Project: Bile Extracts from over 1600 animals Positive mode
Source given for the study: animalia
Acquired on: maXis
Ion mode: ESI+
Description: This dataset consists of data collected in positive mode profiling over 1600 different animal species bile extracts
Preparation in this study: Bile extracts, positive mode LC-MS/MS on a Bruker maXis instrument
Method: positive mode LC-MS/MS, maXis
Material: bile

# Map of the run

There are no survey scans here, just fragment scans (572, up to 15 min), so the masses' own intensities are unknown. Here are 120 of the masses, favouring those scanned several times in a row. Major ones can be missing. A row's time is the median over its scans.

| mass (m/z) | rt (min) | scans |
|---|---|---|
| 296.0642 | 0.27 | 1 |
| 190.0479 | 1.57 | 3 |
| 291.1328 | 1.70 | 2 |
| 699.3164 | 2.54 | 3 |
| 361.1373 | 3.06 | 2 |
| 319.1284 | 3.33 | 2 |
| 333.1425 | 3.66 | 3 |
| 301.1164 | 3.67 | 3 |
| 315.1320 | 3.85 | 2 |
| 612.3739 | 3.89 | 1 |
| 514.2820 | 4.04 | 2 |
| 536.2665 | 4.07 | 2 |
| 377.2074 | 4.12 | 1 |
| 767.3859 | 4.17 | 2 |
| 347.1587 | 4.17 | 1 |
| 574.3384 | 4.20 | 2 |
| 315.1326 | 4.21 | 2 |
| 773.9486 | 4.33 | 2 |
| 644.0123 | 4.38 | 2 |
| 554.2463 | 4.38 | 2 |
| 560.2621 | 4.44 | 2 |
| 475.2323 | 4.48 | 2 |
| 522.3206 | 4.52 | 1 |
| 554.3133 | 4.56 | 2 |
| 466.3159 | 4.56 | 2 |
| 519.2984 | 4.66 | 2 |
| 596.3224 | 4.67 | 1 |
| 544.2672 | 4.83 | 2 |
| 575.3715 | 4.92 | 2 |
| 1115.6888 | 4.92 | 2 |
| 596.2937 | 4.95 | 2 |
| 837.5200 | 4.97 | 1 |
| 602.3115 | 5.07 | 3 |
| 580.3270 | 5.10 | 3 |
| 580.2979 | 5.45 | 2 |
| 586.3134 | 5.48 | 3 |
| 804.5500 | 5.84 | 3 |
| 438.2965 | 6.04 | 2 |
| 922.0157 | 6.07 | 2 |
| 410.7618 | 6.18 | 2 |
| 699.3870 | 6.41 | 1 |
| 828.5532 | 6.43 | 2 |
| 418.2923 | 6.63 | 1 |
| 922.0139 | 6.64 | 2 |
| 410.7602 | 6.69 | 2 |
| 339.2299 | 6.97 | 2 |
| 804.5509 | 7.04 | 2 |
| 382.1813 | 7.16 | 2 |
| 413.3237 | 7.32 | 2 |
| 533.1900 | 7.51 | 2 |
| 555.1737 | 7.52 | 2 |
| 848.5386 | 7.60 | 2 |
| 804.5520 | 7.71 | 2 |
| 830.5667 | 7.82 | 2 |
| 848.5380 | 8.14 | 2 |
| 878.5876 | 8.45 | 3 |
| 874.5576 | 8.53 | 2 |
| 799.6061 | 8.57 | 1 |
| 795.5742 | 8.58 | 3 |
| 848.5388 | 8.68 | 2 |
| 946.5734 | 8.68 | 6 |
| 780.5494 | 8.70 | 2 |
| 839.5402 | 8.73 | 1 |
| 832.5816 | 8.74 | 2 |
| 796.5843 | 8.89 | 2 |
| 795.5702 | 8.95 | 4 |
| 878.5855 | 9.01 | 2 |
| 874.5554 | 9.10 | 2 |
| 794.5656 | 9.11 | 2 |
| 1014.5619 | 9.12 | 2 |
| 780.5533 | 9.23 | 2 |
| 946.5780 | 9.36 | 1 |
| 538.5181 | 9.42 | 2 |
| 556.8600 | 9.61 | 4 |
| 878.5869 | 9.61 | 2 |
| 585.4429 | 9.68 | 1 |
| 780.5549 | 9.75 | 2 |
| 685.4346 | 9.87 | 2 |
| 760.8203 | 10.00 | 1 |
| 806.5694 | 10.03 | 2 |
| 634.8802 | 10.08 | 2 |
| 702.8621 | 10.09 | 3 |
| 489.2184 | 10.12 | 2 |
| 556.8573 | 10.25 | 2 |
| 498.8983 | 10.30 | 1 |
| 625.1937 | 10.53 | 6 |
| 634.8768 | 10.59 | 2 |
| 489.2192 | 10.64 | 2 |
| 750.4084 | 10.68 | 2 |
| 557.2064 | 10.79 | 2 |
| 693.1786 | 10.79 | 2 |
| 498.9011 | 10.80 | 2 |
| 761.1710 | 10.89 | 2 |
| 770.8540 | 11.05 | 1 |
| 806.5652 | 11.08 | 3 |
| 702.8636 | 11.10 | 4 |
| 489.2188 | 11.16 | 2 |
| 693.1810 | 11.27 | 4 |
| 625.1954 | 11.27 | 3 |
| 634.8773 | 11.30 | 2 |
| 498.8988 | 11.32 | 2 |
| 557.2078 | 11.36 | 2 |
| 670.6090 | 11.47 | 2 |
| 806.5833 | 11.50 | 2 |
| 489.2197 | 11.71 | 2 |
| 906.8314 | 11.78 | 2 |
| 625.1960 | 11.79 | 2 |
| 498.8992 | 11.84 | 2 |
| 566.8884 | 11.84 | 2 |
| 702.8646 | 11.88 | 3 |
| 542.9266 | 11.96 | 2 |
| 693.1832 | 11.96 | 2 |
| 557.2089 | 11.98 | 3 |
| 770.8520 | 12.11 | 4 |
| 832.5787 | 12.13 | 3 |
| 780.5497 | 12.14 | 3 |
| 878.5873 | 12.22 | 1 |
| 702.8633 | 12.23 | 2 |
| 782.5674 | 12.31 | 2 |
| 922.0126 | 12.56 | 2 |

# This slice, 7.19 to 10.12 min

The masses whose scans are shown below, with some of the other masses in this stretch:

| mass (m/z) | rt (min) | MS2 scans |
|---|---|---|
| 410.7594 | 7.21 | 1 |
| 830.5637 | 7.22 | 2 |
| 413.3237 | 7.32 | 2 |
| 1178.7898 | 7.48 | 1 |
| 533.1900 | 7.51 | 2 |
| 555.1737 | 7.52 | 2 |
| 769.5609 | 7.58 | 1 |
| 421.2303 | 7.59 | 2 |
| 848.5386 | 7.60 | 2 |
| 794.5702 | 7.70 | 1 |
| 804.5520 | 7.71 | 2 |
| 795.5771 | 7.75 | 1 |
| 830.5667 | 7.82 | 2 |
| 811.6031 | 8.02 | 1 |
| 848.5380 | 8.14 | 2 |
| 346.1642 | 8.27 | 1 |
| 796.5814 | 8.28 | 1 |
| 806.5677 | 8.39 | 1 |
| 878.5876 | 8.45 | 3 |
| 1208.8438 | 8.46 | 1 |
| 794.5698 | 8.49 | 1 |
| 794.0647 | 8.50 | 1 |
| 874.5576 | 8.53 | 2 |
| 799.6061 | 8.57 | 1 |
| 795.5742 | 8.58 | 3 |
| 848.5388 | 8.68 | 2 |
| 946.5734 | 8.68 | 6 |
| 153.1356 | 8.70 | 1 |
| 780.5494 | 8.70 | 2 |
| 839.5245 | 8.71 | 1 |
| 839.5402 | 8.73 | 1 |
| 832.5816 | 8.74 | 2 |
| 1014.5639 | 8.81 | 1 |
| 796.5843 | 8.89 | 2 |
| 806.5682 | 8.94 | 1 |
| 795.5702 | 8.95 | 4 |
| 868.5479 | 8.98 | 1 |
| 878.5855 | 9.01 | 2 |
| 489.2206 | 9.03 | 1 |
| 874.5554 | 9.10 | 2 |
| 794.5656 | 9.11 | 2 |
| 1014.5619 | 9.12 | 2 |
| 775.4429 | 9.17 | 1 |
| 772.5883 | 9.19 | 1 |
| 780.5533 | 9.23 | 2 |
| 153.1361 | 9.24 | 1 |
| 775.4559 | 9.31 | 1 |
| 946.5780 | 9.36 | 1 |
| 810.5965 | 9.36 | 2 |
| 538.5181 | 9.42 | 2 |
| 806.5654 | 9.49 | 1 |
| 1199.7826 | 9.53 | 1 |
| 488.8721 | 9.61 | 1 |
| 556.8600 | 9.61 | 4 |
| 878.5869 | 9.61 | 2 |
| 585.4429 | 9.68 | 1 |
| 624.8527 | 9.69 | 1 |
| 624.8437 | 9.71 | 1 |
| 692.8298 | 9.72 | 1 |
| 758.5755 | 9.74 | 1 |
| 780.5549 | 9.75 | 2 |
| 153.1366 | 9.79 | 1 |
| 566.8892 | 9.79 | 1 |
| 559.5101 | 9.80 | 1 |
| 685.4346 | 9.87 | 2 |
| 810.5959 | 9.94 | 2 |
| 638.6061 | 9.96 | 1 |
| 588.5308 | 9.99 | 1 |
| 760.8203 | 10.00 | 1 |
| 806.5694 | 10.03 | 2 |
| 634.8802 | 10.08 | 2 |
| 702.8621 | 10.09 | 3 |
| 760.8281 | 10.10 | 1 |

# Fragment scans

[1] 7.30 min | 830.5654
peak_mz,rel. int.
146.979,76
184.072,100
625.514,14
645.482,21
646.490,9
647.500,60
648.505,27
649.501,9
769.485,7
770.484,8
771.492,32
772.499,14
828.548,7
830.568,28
The ion is C46H82NNaO8P+. Confidence 0.94. Class: Glycerophospholipids.
Peak assignments:
830.568 = C46H82NNaO8P+ (precursor)
772.499 = C43H74NaO8P+•
771.492 = C43H73NaO8P+ loss of C3H9N

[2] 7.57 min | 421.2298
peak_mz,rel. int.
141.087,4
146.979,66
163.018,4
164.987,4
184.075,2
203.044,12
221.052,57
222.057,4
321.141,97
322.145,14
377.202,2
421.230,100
C18H39NaO7P+; most likely C18H39O7P as [M+Na]+. No structure assigned. Confidence 0.98. Class: Organic phosphoric acids and derivatives.
Peak assignments:
421.230 = C18H39NaO7P+ (precursor)
321.141 = C12H27NaO6P+ loss of C6H12O
221.052 = C6H15NaO5P+
141.087 = C6H14NaO2+
Candidates for C18H39O7P [M+Na]+, with the chance of each:
0.17 Tri(butoxyethyl)phosphate, CCCCOCCOP(=O)(OCCOCCCC)OCCOCCCC
0.83 none of these

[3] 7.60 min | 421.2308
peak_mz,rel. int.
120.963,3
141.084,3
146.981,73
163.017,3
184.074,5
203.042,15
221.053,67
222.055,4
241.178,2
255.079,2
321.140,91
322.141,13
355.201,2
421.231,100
The ion is C18H39NaO7P+. Confidence 1.00. Class: Organic phosphoric acids and derivatives.
Peak assignments:
421.231 = C18H39NaO7P+ (precursor)
321.140 = C12H27NaO6P+ loss of C6H12O
221.053 = C6H15NaO5P+
203.042 = C6H13NaO4P+

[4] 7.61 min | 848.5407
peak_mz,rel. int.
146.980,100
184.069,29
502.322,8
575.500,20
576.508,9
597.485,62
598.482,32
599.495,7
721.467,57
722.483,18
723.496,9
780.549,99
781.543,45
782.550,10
Ion formula probably C45H80NNaO10P+. This ion alone may not settle the call. Confidence 0.64.
Peak assignments:
597.485 = C39H65O4+

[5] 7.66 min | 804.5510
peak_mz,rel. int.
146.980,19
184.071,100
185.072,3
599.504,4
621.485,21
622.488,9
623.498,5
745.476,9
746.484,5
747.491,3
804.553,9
[M+H]+ of PC 38:7, C46H78NO8P. Confidence 0.94.
Peak assignments:
804.553 = C46H79NO8P+ (precursor)
745.476 = C43H70O8P+ loss of C3H9N
184.071 = C5H15NO4P+

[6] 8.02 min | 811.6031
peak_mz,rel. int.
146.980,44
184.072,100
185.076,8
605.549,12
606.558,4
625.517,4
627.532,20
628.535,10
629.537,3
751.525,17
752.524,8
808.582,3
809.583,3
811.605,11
Likely the lipid PC 38:4 (C46H84NO8P, [M+H]+). The selected precursor is its M+1 isotope peak. Confidence 0.70.

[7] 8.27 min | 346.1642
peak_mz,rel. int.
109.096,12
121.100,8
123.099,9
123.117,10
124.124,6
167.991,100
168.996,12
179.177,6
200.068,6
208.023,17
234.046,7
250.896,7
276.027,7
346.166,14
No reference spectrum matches. Candidate ion formulas, none certain: C19H24NO5+ 0.60. Under C19H24NO5+: assigned ions: 208.023 C9H6NO5+, 200.068 C12H10NO2+, 121.100 C9H13+.

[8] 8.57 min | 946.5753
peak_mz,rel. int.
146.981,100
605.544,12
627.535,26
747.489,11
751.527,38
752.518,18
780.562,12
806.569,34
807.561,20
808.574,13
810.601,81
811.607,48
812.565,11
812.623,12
Ion formula probably C50H86NNaO12P+.

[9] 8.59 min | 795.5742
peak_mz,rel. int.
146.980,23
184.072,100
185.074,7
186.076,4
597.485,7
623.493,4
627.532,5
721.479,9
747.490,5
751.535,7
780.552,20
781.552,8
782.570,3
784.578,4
Ion formula probably C45H81NO8P+.

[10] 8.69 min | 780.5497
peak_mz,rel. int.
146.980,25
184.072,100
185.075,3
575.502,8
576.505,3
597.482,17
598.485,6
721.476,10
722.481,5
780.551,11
Ion formula probably C42H80NNaO8P+. Confidence 0.62. Class: Glycerophospholipids.
Peak assignments:
780.551 = C42H80NNaO8P+ (precursor)
721.476 = C39H71NaO8P+ loss of C3H9N

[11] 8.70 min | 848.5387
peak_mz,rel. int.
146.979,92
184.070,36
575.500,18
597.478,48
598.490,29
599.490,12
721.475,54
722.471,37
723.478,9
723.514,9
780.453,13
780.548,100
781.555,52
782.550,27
Ion formula probably C45H80NNaO10P+. This ion alone may not settle the call. Confidence 0.62.
Peak assignments:
781.555 = C44H80NO8P+•
184.070 = C10H11NNaO+

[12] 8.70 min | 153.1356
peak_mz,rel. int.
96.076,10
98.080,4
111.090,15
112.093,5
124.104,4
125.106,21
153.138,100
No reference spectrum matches. No confident formula. Small ions: 125.106 C7H13N2+, 111.090 C6H11N2+.

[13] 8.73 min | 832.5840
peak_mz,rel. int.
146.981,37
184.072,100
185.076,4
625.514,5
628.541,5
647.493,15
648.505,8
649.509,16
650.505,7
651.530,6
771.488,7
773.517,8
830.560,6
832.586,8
C48H83NO8P+; most likely C48H82NO8P as [M+H]+. No structure assigned. Confidence 0.87. Class: Glycerophospholipids. This scan alone may not settle the call.
Peak assignments:
832.586 = C48H83NO8P+ (precursor)
184.072 = C5H15NO4P+

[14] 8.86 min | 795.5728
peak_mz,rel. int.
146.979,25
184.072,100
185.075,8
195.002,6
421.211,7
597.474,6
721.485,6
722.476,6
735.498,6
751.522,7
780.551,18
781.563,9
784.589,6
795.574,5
Ion formula probably C45H81NO8P+.

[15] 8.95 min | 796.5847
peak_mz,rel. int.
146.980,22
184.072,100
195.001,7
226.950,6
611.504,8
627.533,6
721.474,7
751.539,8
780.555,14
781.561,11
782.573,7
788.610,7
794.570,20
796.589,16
Ion formula probably C45H83NO8P+.
Peak assignments:
781.561 = C44H80NO8P+•
780.555 = C45H81O8P+•
184.072 = C5H15NO4P+

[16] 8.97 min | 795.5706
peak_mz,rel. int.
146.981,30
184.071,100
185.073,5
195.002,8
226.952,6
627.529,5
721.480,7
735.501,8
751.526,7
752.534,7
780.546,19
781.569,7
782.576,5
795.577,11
Ion formula probably C45H81NO8P+.

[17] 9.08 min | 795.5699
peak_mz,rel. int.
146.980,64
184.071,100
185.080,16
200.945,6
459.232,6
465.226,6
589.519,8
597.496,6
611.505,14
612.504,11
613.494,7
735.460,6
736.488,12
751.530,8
Ion formula probably C45H81NO8P+.

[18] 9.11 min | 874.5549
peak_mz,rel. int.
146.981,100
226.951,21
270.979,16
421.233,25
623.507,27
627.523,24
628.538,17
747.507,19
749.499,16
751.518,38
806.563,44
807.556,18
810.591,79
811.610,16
Ion formula probably C47H82NNaO10P+. This ion alone may not settle the call. Confidence 0.52.

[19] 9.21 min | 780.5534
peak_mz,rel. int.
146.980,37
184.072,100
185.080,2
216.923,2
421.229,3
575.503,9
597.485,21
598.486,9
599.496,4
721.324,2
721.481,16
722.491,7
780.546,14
Ion formula probably C42H80NNaO8P+. Confidence 0.62. Class: Glycerophospholipids.
Peak assignments:
780.546 = C42H80NNaO8P+ (precursor)
597.485 = C39H65O4+

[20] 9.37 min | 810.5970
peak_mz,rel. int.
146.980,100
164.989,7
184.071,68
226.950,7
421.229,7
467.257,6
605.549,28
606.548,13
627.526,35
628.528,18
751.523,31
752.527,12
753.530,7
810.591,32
Ion formula probably C46H85NO8P+. Confidence 0.86. Class: Glycerophospholipids. This scan alone may not settle the call.
Peak assignments:
810.591 = C46H85NO8P+ (precursor)
751.523 = C43H76O8P+ loss of C3H9N
628.528 = C40H70NO4+ loss of C6H15O4P
421.229 = C20H38O7P+
184.071 = C5H15NO4P+

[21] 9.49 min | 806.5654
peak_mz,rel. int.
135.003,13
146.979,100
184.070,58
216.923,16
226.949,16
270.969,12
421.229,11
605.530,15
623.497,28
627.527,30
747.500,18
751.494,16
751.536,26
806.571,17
Ion formula probably C46H81NO8P+.

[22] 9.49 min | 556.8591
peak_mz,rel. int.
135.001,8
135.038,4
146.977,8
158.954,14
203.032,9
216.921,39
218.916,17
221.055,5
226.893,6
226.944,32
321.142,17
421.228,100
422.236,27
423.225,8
Reads as inorganic or metal-containing ion. This scan alone may not settle the call. Confidence 0.75.

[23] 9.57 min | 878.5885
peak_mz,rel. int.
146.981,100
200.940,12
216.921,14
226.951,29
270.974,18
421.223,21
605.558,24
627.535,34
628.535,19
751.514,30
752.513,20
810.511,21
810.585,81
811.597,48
Ion formula probably C47H86NNaO10P+. This ion alone may not settle the call. Confidence 0.56.
Peak assignments:
811.597 = C46H86NO8P+•
627.535 = C36H77NaO4P+

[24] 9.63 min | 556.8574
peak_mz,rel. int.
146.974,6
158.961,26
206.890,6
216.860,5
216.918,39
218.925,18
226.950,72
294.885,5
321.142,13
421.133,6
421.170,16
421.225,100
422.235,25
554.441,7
Reads as inorganic or metal-containing ion. This scan alone may not settle the call. Confidence 0.70.

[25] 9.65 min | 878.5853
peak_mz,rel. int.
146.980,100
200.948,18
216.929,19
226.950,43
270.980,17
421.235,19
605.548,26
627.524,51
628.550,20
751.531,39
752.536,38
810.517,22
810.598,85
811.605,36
Ion formula probably C47H86NNaO10P+. This ion alone may not settle the call. Confidence 0.70.
Peak assignments:
810.517 = C42H78NNaO10P+ loss of C5H8
270.980 = C4H9NaO10P+

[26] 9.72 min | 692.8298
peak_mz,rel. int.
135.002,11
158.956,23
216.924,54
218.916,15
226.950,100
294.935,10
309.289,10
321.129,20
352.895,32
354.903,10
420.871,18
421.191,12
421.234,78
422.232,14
Reads as inorganic or metal-containing ion. This scan alone may not settle the call. Confidence 0.78.

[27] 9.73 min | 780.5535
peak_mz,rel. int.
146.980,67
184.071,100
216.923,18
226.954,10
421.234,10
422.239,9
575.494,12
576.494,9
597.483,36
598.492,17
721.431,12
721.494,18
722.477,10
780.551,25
C44H79NO8P+; most likely C44H78NO8P as [M+H]+. No structure assigned. Confidence 0.87. Class: Glycerophospholipids.
Peak assignments:
780.551 = C44H79NO8P+ (precursor)
721.494 = C41H72NO7P+•
576.494 = C36H66NO4+
184.071 = C5H15NO4P+

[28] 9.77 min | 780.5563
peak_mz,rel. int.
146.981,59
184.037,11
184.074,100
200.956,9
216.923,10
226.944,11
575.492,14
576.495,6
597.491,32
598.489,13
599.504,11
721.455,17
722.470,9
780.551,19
Ion formula probably C44H79NO8P+. This scan alone may not settle the call.

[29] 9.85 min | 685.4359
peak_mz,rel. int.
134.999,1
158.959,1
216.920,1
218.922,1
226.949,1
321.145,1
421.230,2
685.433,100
Ion formula probably C42H63NaO4P+. This ion alone may not settle the call.

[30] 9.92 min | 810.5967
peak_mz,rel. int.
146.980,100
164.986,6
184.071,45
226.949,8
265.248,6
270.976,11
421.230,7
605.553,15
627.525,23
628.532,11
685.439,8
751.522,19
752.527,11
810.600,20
The ion is C46H85NO8P+. This scan alone may not settle the call.

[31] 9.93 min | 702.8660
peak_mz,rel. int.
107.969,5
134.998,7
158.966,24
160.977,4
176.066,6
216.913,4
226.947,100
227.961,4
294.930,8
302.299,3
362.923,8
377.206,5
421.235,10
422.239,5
Reads as salt cluster ion. Confidence 0.64.

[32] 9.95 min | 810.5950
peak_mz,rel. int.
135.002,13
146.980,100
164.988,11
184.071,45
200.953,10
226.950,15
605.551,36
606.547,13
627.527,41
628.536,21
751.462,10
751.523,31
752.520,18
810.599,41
The ion is C46H85NO8P+. Confidence 0.94. Class: Glycerophospholipids. This scan alone may not settle the call.
Peak assignments:
752.520 = C42H75NO8P+ loss of C4H10
751.523 = C43H76O8P+ loss of C3H9N
627.527 = C41H71O4+ loss of C5H14NO4P
605.551 = C42H71NO+•
184.071 = C5H15NO4P+

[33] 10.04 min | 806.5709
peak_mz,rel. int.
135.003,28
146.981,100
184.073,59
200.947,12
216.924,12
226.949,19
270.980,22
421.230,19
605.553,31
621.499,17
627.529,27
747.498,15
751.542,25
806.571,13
Ion formula probably C46H81NO8P+. This scan alone may not settle the call.

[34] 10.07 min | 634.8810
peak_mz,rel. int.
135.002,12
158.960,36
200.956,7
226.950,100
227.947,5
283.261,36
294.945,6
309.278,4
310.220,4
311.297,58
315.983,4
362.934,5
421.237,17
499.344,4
Reads as salt cluster ion. Confidence 0.80.

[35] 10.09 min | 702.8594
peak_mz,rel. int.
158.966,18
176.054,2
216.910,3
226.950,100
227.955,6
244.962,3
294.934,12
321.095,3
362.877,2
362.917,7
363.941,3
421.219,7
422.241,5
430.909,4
Reads as salt cluster ion. This scan alone may not settle the call. Confidence 0.76.

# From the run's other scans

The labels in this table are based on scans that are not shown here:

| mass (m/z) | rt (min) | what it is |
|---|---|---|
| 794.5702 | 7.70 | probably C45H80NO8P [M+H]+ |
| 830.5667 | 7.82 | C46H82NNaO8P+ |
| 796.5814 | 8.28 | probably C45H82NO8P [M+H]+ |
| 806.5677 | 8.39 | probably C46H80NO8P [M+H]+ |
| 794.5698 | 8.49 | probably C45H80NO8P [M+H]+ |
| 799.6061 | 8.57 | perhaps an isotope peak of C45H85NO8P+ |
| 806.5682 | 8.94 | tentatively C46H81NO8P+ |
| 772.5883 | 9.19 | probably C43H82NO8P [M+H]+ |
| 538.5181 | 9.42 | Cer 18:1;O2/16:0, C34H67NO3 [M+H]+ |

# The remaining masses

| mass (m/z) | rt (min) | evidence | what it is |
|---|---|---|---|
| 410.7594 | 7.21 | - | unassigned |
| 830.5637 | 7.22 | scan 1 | C46H82NNaO8P+ |
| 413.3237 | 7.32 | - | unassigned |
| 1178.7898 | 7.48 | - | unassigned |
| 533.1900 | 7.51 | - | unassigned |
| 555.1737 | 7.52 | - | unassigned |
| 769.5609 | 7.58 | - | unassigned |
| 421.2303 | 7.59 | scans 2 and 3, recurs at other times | probably C18H39O7P [M+Na]+ (perhaps background, or a peak's tail) |
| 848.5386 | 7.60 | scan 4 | tentatively C45H80NNaO10P+ |
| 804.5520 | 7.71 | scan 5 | PC 38:7, C46H78NO8P [M+H]+ |
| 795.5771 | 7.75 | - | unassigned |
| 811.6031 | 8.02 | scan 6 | perhaps an isotope peak of C46H85NO8P+ |
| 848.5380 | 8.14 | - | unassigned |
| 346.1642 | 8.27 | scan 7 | unassigned |
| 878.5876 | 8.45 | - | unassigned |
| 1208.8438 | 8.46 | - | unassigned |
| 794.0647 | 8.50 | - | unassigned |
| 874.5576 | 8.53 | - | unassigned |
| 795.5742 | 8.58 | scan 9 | perhaps an isotope peak of C45H81NO8P+ |
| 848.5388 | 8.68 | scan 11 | tentatively C45H80NNaO10P+ |
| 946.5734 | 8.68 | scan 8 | tentatively C50H86NNaO12P+ |
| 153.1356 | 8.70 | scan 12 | unassigned |
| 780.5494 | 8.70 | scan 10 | tentatively C42H80NNaO8P+ |
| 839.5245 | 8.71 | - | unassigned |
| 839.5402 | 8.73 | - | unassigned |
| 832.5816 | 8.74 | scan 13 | probably C48H82NO8P [M+H]+ |
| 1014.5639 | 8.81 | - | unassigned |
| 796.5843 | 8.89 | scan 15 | tentatively C45H83NO8P+ |
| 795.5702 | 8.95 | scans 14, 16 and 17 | perhaps an isotope peak of C45H81NO8P+ |
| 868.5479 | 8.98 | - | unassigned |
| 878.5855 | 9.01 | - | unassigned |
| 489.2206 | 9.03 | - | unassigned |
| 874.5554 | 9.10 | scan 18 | tentatively C47H82NNaO10P+ |
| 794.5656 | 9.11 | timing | probably [M+Na]+ of the molecule that gives 772.5883 (C43H82NO8P) |
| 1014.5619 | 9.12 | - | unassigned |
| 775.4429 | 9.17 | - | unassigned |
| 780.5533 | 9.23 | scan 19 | tentatively C42H80NNaO8P+ |
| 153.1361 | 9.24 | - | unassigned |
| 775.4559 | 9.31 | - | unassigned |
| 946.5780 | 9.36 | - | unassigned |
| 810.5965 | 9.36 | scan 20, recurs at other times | tentatively C46H85NO8P+ (perhaps background, or a peak's tail) |
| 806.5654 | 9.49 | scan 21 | tentatively C46H81NO8P+ |
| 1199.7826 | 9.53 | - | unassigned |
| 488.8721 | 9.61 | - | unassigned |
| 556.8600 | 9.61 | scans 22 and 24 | probably an inorganic or metal-containing ion |
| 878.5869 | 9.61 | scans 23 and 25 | tentatively C47H86NNaO10P+ |
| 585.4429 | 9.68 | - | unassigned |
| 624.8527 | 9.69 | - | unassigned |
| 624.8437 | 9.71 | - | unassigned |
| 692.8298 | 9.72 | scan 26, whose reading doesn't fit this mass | unassigned |
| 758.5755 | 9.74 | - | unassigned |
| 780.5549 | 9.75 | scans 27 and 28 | probably C44H78NO8P [M+H]+ |
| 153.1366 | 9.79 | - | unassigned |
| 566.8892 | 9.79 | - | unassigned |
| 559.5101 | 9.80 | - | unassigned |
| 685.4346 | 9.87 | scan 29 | tentatively C42H63NaO4P+ |
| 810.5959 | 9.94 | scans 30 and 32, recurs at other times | probably C46H85NO8P+ (perhaps background, or a peak's tail) |
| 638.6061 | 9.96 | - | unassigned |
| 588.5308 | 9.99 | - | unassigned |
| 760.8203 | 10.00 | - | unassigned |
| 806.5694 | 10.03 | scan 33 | tentatively C46H81NO8P+ |
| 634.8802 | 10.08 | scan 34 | probably a salt cluster ion |
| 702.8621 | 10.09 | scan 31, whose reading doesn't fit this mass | unassigned |
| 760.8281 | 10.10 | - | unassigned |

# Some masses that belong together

- At 9.19 min, 2 masses probably come from one molecule, C43H82NO8P: 772.5883 [M+H]+ and 794.5656 [M+Na]+.